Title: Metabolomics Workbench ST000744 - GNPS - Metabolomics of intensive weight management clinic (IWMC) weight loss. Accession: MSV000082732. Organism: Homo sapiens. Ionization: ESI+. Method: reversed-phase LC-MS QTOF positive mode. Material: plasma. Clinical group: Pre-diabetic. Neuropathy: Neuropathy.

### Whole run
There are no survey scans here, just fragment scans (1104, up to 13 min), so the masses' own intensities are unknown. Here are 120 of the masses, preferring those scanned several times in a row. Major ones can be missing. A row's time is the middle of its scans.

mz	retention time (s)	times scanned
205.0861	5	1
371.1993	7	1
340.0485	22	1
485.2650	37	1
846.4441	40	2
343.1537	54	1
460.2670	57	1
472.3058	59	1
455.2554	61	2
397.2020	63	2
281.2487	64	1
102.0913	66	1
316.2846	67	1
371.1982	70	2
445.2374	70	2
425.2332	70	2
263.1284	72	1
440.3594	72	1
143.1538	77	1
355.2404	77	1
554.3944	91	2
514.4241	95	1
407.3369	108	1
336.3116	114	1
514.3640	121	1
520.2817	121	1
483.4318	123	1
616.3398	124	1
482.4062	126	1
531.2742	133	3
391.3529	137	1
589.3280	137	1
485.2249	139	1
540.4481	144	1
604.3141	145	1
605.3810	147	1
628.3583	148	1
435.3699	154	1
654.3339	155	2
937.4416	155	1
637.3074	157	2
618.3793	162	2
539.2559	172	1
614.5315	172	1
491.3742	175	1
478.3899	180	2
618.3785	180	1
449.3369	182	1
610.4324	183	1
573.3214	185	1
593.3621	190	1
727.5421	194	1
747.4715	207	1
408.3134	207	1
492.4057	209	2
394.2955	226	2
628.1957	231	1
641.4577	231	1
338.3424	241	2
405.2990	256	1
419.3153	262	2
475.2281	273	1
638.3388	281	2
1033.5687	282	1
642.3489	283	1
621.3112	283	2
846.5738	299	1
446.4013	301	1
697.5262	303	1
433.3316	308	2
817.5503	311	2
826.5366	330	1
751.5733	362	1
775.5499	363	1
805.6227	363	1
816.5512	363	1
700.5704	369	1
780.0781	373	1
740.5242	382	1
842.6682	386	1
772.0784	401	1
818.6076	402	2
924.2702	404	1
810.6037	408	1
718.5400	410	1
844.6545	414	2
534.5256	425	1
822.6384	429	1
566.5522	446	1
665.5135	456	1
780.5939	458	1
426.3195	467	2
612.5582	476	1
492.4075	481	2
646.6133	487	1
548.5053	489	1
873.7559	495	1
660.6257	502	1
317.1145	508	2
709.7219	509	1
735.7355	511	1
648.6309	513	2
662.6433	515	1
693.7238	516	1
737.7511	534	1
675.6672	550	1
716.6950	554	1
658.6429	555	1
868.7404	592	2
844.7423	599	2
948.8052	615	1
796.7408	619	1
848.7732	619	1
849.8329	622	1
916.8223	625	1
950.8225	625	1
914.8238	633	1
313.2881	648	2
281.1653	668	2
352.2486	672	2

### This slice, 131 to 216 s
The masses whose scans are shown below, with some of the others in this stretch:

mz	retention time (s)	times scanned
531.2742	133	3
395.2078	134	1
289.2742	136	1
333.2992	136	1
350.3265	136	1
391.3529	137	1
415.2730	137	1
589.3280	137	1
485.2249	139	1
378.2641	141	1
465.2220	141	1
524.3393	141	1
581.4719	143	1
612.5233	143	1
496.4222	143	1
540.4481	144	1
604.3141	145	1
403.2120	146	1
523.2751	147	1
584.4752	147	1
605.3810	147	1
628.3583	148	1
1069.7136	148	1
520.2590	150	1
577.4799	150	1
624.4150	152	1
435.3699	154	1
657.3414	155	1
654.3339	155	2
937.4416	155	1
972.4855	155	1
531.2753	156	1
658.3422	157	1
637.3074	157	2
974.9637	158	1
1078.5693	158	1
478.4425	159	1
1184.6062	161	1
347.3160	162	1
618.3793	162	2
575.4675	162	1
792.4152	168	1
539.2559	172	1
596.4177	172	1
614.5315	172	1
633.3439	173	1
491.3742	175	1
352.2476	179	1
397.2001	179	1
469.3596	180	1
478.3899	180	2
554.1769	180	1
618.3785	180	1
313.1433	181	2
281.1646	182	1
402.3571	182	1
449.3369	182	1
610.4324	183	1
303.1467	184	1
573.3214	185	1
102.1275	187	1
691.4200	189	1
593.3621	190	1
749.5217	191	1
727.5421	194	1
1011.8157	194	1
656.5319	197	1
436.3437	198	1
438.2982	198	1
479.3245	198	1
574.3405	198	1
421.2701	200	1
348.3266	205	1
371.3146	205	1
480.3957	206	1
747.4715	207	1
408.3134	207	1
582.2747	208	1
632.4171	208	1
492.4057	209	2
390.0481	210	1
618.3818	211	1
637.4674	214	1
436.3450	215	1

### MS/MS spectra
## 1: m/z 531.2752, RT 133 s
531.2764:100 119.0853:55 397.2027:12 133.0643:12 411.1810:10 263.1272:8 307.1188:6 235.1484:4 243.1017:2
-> Ion formula probably C33H39O6+. Another ion of the same compound would help confirm this. (p = 0.63).
Fragment ions: m/z 119.0853 C9H11+; m/z 133.0643 C9H9O+; m/z 235.1484 C18H19+; m/z 243.1017 C15H15O3+; m/z 263.1272 C15H19O4+; m/z 307.1188 C16H19O6+; m/z 397.2027 C24H29O5+ (C9H10O lost); m/z 411.1810 C24H27O6+ (C9H12 lost); m/z 531.2764 C33H39O6+ precursor

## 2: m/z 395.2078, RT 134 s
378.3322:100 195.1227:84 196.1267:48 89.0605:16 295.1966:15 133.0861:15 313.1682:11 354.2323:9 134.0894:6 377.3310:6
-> Low-mass fragments fit 133.0861 C6H13O3+, 89.0605 C4H9O2+.

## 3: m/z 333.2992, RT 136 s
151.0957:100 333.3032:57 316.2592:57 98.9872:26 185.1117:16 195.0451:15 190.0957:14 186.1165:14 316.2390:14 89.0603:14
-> Low-mass fragments fit 89.0603 C4H9O2+.

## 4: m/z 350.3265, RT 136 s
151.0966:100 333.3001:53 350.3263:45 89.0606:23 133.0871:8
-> [M+NH4]+ of C19H40O4; a weak lead is 2-[2-(2-tridecoxyethoxy)ethoxy]ethanol, CCCCCCCCCCCCCOCCOCCOCCO or something close to it. (p = 0.51).
Fragment ions: m/z 151.0966 C6H15O4+ (C13H29N lost); m/z 333.3001 C19H41O4+ (NH3 lost); m/z 350.3263 C19H44NO4+ precursor

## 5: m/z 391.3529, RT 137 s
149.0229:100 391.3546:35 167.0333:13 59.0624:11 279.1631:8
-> Ion formula probably C21H47N2O4+. Another ion of the same compound would help confirm this.

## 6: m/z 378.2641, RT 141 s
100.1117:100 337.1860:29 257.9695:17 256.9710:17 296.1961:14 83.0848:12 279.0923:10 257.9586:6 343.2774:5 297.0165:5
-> Low-mass fragments fit 100.1117 C6H14N+, 83.0848 C6H11+. Formula candidates: C22H36NO4+, score 0.16.

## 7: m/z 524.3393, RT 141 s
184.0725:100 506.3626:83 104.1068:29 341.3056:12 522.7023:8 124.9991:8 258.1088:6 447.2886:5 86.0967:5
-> C25H51NO8P+; most likely C25H50NO8P as [M+H]+. No structure assigned. (p = 0.74).
Fragment ions: m/z 86.0967 C5H12N+; m/z 104.1068 C5H14NO+; m/z 124.9991 C2H6O4P+; m/z 184.0725 C5H15NO4P+; m/z 258.1088 C8H21NO6P+; m/z 341.3056 C21H41O3+ (C4H10NO5P lost); m/z 447.2886 C23H44O6P+ (C2H7NO2 lost)

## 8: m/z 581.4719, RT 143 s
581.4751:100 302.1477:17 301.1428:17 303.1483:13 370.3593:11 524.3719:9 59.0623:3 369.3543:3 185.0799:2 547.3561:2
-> Ion formula probably C30H65N2O8+. Another ion of the same compound would help confirm this.

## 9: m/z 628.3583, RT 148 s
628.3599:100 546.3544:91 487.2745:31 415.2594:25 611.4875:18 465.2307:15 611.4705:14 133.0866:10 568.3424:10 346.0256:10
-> Low-mass fragments fit 133.0866 C6H13O3+.

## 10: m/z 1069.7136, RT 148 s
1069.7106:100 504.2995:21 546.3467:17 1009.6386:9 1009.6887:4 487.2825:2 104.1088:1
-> A weak lead: LPC 18:0, C26H54NO7P, [2M+Na]+. Another ion of the same compound would help confirm this. (p = 0.60).
Fragment ions: m/z 1009.6887 C50H104N2NaO12P2+ (C2H4O2 lost); m/z 1069.7106 C52H108N2NaO14P2+ precursor

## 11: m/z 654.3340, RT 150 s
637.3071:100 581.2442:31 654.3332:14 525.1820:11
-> Tentatively CC(C)(C)c1ccc(OP2(=O)OCC3(CO2)COP(=O)(Oc2ccc(C(C)(C)C)cc2C(C)(C)C)OC3)c(C(C)(C)C)c1 (C33H50O8P2, [M+NH4]+). (p = 0.63).
Fragment ions: m/z 525.1820 C25H35O8P2+ (C8H19N lost); m/z 581.2442 C29H43O8P2+ (C4H11N lost); m/z 637.3071 C33H51O8P2+ (NH3 lost); m/z 654.3332 C33H54NO8P2+ precursor
Chance of each structure for C33H50O8P2 [M+NH4]+: CC(C)(C)c1ccc(OP2(=O)OCC3(CO2)COP(=O)(Oc2ccc(C(C)(C)C)cc2C(C)(C)C)OC3)c(C(C)(C)C)c1 (0.63); none of these (0.37)

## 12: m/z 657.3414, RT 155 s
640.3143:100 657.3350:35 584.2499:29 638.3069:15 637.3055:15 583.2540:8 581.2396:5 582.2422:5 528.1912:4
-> Neutral losses: NH3 to 640.3143. Formula candidates: C35H49N2O10+, score 0.20.

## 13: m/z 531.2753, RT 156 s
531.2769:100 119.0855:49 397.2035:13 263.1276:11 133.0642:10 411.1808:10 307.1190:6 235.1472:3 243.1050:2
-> Low-mass fragments fit 119.0855 C9H11+. Formula candidates: C25H43N2O8S+, score 0.10.

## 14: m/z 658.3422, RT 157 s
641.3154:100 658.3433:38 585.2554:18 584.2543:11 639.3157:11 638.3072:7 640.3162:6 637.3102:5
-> Neutral losses: NH3 to 641.3154. Formula candidates: C27H52N3O15+, score 0.32.

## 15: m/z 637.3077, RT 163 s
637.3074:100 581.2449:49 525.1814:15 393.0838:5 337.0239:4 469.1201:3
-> This mass peaks at the same time as that of scan 11, and together they fit one molecule, C33H50O8P2, as [M+NH4]+ there and [M+H]+ here. The ion is then C33H51O8P2+.
Fragment ions: m/z 393.0838 C15H23O8P2+; m/z 525.1814 C25H35O8P2+ (C8H16 lost); m/z 581.2449 C29H43O8P2+ (C4H8 lost); m/z 637.3074 C33H51O8P2+ precursor

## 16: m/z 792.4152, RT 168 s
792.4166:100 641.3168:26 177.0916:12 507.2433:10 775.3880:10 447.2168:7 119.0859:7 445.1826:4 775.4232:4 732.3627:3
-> Neutral losses: NH3 to 775.3880. Low-mass fragments fit 119.0859 C9H11+.

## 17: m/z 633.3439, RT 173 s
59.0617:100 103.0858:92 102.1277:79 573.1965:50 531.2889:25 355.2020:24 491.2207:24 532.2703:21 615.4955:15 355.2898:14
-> Low-mass fragments fit 103.0858 C4H11N2O+, 102.1277 C6H16N+.

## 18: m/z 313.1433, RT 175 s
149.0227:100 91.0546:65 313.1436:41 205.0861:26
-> Likely Benzyl butyl phthalate, CCCCOC(=O)c1ccccc1C(=O)OCc1ccccc1 or a close isomer (C19H20O4, [M+H]+). (p = 0.81).
Fragment ions: m/z 91.0546 C7H7+; m/z 149.0227 C8H5O3+ (C11H16O lost); m/z 205.0861 C12H13O3+ (C7H8O lost); m/z 313.1436 C19H21O4+ precursor
Chance of each structure for C19H20O4 [M+H]+: Benzyl butyl phthalate, CCCCOC(=O)c1ccccc1C(=O)OCc1ccccc1 (0.45); none of these (0.55)

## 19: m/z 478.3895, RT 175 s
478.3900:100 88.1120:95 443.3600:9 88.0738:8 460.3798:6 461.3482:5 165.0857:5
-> The ion is C29H52NO4+. A better scan would help confirm this. (p = 0.95).
Fragment ions: m/z 88.1120 C5H14N+; m/z 460.3798 C29H50NO3+ (H2O lost); m/z 478.3900 C29H52NO4+ precursor

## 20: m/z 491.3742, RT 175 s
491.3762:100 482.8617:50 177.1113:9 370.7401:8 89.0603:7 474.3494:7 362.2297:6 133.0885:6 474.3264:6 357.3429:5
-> Low-mass fragments fit 89.0603 C4H9O2+.

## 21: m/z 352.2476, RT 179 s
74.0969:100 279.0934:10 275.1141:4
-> Ion formula probably C20H34NO4+. A better scan would help confirm this. (p = 0.85).
Fragment ions: m/z 74.0969 C4H12N+

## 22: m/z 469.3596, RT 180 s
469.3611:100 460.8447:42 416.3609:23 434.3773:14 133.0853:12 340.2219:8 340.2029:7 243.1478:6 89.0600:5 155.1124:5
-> Low-mass fragments fit 89.0600 C4H9O2+.

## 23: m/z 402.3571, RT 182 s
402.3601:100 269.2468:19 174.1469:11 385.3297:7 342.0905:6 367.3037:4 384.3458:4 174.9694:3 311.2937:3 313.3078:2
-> Ion formula probably C23H48NO4+. A better scan would help confirm this. (p = 0.51).
Fragment ions: m/z 269.2468 C17H33O2+ (C6H15NO2 lost); m/z 311.2937 C20H39O2+ (C3H9NO2 lost); m/z 313.3078 C20H41O2+ (C3H7NO2 lost); m/z 384.3458 C23H46NO3+ (H2O lost); m/z 385.3297 C23H45O4+ (NH3 lost); m/z 402.3601 C23H48NO4+ precursor

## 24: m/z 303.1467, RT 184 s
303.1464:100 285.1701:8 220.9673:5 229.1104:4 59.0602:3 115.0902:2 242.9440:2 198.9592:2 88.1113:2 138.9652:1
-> Low-mass fragments fit 88.1113 C5H14N+, 59.0602 C2H7N2+.

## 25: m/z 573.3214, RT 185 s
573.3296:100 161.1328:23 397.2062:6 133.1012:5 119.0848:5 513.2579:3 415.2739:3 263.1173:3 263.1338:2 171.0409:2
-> Low-mass fragments fit 161.1328 C12H17+, 133.1012 C10H13+, 119.0848 C9H11+.

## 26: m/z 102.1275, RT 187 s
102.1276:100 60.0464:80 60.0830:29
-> Ion formula probably C6H16N+.

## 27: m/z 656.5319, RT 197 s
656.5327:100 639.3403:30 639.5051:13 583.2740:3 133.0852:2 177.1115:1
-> Ion formula probably C34H74NO10+.

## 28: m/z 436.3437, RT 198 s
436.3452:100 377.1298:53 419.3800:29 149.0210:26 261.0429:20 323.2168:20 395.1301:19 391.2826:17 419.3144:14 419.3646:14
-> Neutral losses: NH3 to 419.3144, C2H7N to 391.2826.

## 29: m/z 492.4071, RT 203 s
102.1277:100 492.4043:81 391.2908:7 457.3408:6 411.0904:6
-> Ion formula probably C30H54NO4+. A better scan would help confirm this. (p = 0.72).
Fragment ions: m/z 102.1277 C6H16N+; m/z 492.4043 C30H54NO4+ precursor

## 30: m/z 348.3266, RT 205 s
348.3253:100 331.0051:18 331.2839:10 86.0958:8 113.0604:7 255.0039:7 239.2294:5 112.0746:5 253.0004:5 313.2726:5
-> Ion formula probably C23H42NO+.

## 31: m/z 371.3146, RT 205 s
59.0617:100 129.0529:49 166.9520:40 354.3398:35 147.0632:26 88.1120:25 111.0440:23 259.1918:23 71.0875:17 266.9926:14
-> Ion formula probably C22H43O4+. A better scan would help confirm this.

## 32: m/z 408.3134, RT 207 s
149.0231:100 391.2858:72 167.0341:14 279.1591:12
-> C24H42NO4+; most likely C24H38O4 as [M+NH4]+. No structure assigned. (p = 0.87).
Fragment ions: m/z 149.0231 C8H5O3+; m/z 167.0341 C8H7O4+; m/z 279.1591 C16H23O4+ (C8H19N lost); m/z 391.2858 C24H39O4+ (NH3 lost)

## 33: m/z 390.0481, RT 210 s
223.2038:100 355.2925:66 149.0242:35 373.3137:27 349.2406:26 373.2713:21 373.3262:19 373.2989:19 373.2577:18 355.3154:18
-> No annotation.

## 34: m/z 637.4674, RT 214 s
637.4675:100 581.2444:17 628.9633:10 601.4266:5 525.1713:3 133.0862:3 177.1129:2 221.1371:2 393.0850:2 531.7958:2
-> Low-mass fragments fit 133.0862 C6H13O3+.

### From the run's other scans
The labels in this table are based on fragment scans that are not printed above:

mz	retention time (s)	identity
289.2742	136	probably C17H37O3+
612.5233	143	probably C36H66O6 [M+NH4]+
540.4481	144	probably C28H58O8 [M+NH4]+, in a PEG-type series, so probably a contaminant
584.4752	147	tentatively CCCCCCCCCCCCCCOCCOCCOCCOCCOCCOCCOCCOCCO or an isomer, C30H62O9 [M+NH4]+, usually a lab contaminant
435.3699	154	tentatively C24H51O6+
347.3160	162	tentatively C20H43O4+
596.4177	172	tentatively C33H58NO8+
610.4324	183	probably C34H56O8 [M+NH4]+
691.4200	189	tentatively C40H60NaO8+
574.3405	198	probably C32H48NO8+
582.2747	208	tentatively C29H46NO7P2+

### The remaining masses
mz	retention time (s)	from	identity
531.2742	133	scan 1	tentatively C33H39O6+
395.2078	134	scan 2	unassigned
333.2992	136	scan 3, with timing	probably [M+H]+ of the molecule that gives 350.3265 (tentatively 2-[2-(2-tridecoxyethoxy)ethoxy]ethanol or an isomer), usually a lab contaminant
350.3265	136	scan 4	tentatively 2-[2-(2-tridecoxyethoxy)ethoxy]ethanol or an isomer, C19H40O4 [M+NH4]+, usually a lab contaminant
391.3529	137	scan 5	tentatively C21H47N2O4+
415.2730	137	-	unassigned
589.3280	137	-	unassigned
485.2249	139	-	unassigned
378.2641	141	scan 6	unassigned
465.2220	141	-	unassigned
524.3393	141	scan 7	probably C25H50NO8P [M+H]+
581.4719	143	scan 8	tentatively C30H65N2O8+
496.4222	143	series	likely an ethoxylated polymer, one of a series 44.026 Da apart in neutral mass
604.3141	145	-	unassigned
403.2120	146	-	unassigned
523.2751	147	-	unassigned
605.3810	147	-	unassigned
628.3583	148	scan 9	unassigned
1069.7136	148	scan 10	tentatively LPC 18:0, C26H54NO7P [2M+Na]+
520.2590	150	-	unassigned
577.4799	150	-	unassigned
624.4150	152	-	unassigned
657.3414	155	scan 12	unassigned
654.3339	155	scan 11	tentatively CC(C)(C)c1ccc(OP2(=O)OCC3(CO2)COP(=O)(Oc2ccc(C(C)(C)C)cc2C(C)(C)C)OC3)c(C(C)(C)C)c1, C33H50O8P2 [M+NH4]+, usually a lab contaminant
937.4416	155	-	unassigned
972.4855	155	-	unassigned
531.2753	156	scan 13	unassigned
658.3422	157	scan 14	unassigned
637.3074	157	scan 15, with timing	probably [M+H]+ of the molecule that gives 654.3339 (C33H50O8P2), usually a lab contaminant
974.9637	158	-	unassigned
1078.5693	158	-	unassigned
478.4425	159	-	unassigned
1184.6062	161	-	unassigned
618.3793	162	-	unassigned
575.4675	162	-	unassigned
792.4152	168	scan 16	unassigned
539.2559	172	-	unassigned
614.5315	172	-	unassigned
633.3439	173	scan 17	unassigned
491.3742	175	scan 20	unassigned
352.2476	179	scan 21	tentatively C20H34NO4+
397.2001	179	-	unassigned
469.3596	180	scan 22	unassigned
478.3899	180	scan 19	probably C29H52NO4+
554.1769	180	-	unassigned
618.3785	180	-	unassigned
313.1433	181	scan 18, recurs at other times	likely Benzyl butyl phthalate or an isomer, C19H20O4 [M+H]+, usually a lab contaminant (perhaps background, or a peak's tail)
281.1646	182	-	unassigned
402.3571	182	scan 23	tentatively C23H48NO4+
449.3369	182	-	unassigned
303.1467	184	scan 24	unassigned
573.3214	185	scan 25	unassigned
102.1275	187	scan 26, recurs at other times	tentatively C6H16N+ (perhaps background, or a peak's tail)
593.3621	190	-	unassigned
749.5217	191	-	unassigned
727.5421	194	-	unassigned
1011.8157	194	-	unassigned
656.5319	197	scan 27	tentatively C34H74NO10+
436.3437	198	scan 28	unassigned
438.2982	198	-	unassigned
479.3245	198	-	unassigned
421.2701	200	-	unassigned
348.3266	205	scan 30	tentatively C23H42NO+
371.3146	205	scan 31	tentatively C22H43O4+
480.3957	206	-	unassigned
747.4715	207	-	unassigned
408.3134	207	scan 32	probably C24H38O4 [M+NH4]+
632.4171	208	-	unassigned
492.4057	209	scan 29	tentatively C30H54NO4+
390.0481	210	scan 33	unassigned
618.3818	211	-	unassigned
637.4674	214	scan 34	unassigned
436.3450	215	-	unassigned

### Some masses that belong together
- At 136 s, 2 masses probably come from one molecule, tentatively 2-[2-(2-tridecoxyethoxy)ethoxy]ethanol or an isomer (C19H40O4), usually a lab contaminant: 350.3265 [M+NH4]+ and 333.2992 [M+H]+.
- At 155 s, 2 masses probably come from one molecule, tentatively CC(C)(C)c1ccc(OP2(=O)OCC3(CO2)COP(=O)(Oc2ccc(C(C)(C)C)cc2C(C)(C)C)OC3)c(C(C)(C)C)c1 (C33H50O8P2), usually a lab contaminant: 654.3339 [M+NH4]+ and 637.3074 [M+H]+.